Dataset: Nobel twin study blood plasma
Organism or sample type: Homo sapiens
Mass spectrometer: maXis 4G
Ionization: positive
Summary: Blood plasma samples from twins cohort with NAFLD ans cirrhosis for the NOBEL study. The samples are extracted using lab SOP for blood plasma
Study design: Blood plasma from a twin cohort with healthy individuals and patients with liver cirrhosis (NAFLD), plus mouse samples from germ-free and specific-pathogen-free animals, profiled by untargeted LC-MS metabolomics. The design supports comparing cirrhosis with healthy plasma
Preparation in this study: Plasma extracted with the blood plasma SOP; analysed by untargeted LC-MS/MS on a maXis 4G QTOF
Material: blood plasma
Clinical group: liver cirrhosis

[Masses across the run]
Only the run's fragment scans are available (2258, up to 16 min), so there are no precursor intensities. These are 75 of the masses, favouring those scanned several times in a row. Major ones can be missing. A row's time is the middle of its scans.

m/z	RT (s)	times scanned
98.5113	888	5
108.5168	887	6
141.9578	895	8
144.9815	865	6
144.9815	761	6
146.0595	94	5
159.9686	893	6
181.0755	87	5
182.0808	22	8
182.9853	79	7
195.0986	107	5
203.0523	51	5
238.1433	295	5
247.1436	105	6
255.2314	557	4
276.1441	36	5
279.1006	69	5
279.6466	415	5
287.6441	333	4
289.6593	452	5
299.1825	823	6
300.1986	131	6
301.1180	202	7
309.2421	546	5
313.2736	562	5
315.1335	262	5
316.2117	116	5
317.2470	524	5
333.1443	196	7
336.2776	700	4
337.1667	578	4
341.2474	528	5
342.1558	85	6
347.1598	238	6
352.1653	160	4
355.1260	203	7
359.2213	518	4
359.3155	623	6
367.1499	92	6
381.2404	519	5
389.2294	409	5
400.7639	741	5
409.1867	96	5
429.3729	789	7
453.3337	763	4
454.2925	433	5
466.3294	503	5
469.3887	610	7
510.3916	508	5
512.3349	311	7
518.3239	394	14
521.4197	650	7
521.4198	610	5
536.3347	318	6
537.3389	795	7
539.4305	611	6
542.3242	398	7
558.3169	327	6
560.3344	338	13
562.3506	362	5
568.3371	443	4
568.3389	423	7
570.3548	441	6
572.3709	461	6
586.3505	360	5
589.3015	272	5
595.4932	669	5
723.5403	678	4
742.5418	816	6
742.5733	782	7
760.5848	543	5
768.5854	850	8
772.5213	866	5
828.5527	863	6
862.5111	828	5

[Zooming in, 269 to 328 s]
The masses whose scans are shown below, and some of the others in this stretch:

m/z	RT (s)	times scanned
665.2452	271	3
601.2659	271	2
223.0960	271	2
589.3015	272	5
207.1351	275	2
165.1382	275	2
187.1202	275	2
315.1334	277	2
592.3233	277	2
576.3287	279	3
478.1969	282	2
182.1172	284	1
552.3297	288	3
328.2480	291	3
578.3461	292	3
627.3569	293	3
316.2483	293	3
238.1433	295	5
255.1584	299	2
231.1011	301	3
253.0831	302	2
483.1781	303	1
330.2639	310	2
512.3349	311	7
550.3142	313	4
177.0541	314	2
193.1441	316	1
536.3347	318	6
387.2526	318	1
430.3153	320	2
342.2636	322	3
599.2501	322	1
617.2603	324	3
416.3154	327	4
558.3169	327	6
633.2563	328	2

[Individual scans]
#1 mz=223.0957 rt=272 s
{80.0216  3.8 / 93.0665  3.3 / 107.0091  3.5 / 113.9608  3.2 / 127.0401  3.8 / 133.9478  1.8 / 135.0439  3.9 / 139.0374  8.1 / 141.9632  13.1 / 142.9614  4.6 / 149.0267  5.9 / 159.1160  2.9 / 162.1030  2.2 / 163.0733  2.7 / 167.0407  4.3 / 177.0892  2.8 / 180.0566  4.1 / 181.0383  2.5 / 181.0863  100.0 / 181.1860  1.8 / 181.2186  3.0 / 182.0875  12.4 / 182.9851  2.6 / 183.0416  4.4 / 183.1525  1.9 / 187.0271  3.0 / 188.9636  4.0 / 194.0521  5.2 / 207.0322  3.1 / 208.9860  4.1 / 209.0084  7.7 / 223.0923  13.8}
Composition C12H15O4+; not identified further. This scan alone may not settle the call.

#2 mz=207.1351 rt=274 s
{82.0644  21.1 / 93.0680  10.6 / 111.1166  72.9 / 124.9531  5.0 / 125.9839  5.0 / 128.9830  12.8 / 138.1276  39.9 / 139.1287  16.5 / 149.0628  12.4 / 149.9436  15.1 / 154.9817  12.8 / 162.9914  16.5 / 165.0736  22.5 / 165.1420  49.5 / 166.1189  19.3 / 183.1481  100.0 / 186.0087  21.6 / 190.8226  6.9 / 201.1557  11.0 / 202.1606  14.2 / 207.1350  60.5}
By mass alone: 138.1276 C9H16N+, 111.1166 C8H15+.

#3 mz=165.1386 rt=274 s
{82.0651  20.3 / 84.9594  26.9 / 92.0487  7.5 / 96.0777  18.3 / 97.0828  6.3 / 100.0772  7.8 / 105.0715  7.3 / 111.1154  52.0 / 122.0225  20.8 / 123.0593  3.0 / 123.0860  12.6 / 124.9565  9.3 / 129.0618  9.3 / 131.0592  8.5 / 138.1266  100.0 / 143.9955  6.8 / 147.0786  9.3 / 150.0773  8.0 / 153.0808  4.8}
Ion C10H17N2+, likely [M+H]+ of C10H16N2; structure open. This scan alone may not settle the call.
Assigned peaks:
- 82.0651 C5H8N+ (C5H9N lost)
- 92.0487 C6H6N+ (C4H11N lost)
- 111.1154 C8H15+ (C2H2N2 lost)
- 138.1266 C9H16N+ (HCN lost)

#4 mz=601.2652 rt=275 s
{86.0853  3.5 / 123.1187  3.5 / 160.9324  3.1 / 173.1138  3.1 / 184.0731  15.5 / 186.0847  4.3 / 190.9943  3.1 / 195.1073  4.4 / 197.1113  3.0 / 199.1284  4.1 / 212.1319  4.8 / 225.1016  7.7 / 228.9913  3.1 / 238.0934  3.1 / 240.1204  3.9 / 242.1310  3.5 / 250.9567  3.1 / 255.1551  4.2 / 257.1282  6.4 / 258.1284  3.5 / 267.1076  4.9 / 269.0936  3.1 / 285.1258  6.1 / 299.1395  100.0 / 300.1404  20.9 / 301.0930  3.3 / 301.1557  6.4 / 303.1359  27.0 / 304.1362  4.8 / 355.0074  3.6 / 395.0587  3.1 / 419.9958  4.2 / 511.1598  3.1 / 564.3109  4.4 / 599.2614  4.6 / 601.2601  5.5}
Ion formula probably C33H37N4O7+. This scan alone may not settle the call.
Assigned peaks:
- 195.1073 C5H15N4O4+
- 225.1016 C14H13N2O+
- 255.1551 C9H23N2O6+
- 257.1282 C15H17N2O2+
- 267.1076 C11H15N4O4+
- 285.1258 C21H17O+
- 299.1395 C20H17N3+•
- 303.1359 C21H19O2+
- 601.2601 C33H37N4O7+ precursor

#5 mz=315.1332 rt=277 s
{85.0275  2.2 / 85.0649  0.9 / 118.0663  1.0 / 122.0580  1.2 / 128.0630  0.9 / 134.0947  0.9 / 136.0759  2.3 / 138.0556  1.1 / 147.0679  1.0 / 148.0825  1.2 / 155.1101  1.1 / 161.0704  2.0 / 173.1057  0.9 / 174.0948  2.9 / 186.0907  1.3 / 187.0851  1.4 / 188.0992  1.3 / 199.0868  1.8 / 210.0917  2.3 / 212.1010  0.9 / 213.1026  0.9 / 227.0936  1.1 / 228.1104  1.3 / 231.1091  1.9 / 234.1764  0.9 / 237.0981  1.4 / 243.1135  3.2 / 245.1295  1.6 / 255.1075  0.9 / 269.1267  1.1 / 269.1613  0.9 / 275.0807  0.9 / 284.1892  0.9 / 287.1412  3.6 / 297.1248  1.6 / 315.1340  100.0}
Ion formula probably C17H19N2O4+.

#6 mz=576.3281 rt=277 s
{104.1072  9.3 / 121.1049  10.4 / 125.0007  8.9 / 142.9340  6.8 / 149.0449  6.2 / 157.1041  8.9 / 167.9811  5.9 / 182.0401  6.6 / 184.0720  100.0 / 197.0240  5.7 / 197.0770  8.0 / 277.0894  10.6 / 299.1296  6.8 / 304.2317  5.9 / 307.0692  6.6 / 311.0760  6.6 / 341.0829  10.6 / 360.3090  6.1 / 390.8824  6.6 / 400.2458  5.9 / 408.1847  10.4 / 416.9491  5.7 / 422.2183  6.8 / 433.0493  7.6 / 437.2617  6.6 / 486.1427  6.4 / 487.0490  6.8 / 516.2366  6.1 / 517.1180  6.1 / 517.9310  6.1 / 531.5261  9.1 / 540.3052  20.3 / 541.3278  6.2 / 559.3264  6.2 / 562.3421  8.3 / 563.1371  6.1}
Ion formula probably C28H51NO9P+.
Assigned peaks:
- 104.1072 C5H14NO+
- 184.0720 C5H15NO4P+
- 360.3090 C20H42NO4+
- 400.2458 C17H39NO7P+
- 540.3052 C28H47NO7P+ (2 H2O lost)

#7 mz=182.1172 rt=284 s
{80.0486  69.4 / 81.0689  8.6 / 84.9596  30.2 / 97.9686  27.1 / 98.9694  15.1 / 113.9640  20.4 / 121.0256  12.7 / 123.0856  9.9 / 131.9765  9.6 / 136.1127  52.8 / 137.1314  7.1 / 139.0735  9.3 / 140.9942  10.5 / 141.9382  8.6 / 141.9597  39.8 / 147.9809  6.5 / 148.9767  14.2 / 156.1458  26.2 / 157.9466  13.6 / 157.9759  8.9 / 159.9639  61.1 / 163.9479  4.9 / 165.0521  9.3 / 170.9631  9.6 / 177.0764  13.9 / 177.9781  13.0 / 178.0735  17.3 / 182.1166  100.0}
Ion C10H16NO2+, likely [M+H]+ of C10H15NO2; structure open. Much of the strong signal is not assigned to this ion.

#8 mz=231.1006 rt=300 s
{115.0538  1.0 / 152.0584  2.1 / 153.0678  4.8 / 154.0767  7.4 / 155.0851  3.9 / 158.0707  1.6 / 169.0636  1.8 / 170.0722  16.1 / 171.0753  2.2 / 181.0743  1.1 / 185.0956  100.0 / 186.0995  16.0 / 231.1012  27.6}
Ion C14H15O3+, likely [M+H]+ of C14H14O3; structure open. Likely class: Naphthalenes.
Assigned peaks:
- 170.0722 C12H10O+•
- 185.0956 C13H13O+ (CH2O2 lost)
- 231.1012 C14H15O3+ precursor

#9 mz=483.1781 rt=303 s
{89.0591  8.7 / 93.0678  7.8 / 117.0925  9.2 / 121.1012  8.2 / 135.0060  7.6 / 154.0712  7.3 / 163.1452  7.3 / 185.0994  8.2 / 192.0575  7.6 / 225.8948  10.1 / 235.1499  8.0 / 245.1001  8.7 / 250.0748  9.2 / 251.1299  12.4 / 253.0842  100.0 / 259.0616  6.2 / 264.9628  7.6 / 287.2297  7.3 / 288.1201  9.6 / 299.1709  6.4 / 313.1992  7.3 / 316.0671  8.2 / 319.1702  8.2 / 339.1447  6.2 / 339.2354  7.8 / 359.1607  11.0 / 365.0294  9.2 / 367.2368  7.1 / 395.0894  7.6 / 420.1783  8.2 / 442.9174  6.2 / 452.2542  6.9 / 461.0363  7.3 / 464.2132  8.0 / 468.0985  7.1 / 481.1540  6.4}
Comes out with scan 8, and together they fit one molecule, C14H14O3, as [M+H]+ there and [2M+Na]+ here. That would make the ion C28H28NaO6+.
Assigned peaks:
- 121.1012 C9H13+
- 245.1001 C11H17O6+
- 253.0842 C16H13O3+

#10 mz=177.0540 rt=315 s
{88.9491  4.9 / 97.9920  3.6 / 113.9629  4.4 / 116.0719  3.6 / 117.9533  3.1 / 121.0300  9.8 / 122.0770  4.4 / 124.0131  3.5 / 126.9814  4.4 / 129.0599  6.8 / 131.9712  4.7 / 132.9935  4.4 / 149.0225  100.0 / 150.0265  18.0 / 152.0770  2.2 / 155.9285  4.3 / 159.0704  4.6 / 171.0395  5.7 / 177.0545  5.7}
Composition C10H9O3+; not identified further. This scan alone may not settle the call.
Ranked candidates for C10H10O4 [M+H-H2O]+:
- Monoethyl phthalate, CCOC(=O)c1ccccc1C(=O)O 0.32
- something else 0.68
Assigned peaks:
- 149.0225 C8H5O3+ (C2H4 lost)
- 177.0545 C10H9O3+ precursor

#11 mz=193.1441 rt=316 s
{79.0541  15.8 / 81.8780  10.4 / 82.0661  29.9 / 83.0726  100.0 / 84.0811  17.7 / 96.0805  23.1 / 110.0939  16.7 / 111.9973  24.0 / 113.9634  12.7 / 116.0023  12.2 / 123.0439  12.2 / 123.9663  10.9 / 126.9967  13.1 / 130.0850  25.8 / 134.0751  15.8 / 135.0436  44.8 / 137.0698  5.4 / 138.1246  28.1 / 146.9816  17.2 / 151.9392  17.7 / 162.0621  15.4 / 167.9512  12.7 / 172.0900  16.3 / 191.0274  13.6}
By mass alone: 96.0805 C6H10N+, 84.0811 C5H10N+. Commonly read as 84.0811 (lysine or pipecolate immonium), though other structures fit.

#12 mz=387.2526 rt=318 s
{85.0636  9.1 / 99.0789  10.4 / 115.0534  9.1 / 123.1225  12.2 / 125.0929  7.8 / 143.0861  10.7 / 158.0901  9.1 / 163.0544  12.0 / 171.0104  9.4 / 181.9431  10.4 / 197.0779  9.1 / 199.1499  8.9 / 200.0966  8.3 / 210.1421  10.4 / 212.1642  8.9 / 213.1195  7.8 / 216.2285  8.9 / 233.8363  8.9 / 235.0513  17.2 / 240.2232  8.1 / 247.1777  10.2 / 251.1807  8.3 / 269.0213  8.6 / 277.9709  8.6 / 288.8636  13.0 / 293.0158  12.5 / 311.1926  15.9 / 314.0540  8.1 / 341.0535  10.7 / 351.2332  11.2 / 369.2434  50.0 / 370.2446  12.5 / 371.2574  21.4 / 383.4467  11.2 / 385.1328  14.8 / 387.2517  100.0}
Ion formula probably C24H35O4+.

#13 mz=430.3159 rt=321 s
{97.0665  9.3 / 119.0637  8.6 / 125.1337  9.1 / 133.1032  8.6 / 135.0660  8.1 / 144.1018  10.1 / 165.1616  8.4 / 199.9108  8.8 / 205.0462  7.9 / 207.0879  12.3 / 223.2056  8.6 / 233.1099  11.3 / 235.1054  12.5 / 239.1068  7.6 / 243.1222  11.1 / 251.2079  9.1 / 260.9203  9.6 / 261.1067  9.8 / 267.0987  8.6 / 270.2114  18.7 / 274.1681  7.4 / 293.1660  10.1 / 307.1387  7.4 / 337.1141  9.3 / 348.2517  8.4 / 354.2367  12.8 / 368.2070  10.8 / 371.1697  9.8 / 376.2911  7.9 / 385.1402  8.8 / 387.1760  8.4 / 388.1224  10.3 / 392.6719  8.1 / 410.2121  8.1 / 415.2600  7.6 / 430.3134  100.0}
Composition C23H44NO6+; not identified further. This scan alone may not settle the call.

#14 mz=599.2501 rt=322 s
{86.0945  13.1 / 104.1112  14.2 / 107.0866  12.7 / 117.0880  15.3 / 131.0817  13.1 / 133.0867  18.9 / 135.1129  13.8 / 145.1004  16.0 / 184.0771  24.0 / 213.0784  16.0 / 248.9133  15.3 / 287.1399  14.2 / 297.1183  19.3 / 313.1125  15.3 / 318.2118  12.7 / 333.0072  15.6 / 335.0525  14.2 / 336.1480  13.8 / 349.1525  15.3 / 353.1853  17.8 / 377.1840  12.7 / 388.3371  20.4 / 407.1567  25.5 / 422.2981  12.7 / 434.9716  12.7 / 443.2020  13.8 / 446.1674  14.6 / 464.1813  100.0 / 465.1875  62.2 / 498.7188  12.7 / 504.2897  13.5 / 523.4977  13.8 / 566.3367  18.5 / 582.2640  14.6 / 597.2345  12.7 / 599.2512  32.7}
Ion formula probably C33H35N4O7+. This scan alone may not settle the call.
Assigned peaks:
- 131.0817 C5H11N2O2+
- 135.1129 C5H15N2O2+
- 145.1004 C11H13+
- 213.0784 C13H11NO2+•
- 287.1399 C19H17N3+•
- 297.1183 C12H17N4O5+
- 313.1125 C12H17N4O6+
- 335.0525 C19H11O6+
- 336.1480 C23H18N3+
- 349.1525 C21H21N2O3+
- 353.1853 C21H25N2O3+
- 377.1840 C23H25N2O3+
- 407.1567 C23H23N2O5+
- 443.2020 C23H29N3O6+•
- 446.1674 C25H24N3O5+
- 465.1875 C27H29O7+
- 599.2512 C33H35N4O7+ precursor

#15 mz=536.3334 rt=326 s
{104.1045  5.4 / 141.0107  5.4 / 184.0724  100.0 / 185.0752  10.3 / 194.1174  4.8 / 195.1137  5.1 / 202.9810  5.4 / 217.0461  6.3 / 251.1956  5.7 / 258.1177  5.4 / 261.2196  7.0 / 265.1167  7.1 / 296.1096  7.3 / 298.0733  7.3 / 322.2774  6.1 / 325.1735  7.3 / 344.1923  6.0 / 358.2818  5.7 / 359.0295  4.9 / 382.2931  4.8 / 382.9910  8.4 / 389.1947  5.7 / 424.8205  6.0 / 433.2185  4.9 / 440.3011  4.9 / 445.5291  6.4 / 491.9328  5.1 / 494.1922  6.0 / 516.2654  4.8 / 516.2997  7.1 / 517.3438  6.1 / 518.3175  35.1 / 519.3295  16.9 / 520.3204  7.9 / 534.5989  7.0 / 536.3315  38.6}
Ion formula probably C26H51NO8P+. Likely class: Glycerophospholipids.
Assigned peaks:
- 184.0724 C5H15NO4P+
- 194.1174 C11H16NO2+
- 195.1137 C8H20O3P+
- 217.0461 C5H14O7P+
- 261.2196 C18H29O+
- 382.2931 C22H40NO4+
- 536.3315 C26H51NO8P+ precursor

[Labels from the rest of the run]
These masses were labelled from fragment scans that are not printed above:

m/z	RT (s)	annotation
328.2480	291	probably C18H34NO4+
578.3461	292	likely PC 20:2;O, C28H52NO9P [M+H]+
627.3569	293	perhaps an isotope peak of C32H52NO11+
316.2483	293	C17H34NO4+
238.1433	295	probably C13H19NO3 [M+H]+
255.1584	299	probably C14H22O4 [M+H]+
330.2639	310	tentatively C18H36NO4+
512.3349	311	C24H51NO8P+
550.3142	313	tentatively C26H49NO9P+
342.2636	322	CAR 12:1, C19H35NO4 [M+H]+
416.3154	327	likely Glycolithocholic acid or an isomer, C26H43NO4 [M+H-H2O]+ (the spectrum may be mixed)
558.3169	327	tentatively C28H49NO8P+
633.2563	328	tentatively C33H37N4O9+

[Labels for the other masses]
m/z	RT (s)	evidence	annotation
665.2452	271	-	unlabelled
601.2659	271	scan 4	tentatively C33H37N4O7+
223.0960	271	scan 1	probably C12H15O4+
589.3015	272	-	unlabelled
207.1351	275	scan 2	unlabelled
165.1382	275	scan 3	probably C10H16N2 [M+H]+
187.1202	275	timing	probably [M+Na]+ of the molecule that gives 165.1382 (C10H16N2)
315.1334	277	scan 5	tentatively C17H19N2O4+
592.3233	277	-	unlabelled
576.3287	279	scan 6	tentatively C28H51NO9P+
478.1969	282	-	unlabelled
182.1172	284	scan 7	probably C10H15NO2 [M+H]+ (the spectrum may be mixed)
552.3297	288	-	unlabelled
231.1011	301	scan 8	probably C14H14O3 [M+H]+
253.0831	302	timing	probably [M+Na]+ of the molecule that gives 231.1011 (C14H14O3)
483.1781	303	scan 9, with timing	probably [2M+Na]+ of the molecule that gives 231.1011 (C14H14O3)
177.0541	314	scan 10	probably C10H9O3+
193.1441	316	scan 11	unlabelled
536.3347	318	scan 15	tentatively C26H51NO8P+
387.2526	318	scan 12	tentatively C24H35O4+
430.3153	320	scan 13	probably C23H44NO6+
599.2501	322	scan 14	tentatively C33H35N4O7+
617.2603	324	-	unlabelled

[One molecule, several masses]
- At 275 s, 2 masses probably come from one molecule, C10H16N2: 165.1382 [M+H]+ and 187.1202 [M+Na]+.
- At 301 s, 3 masses probably come from one molecule, C14H14O3: 231.1011 [M+H]+, 253.0831 [M+Na]+ and 483.1781 [2M+Na]+.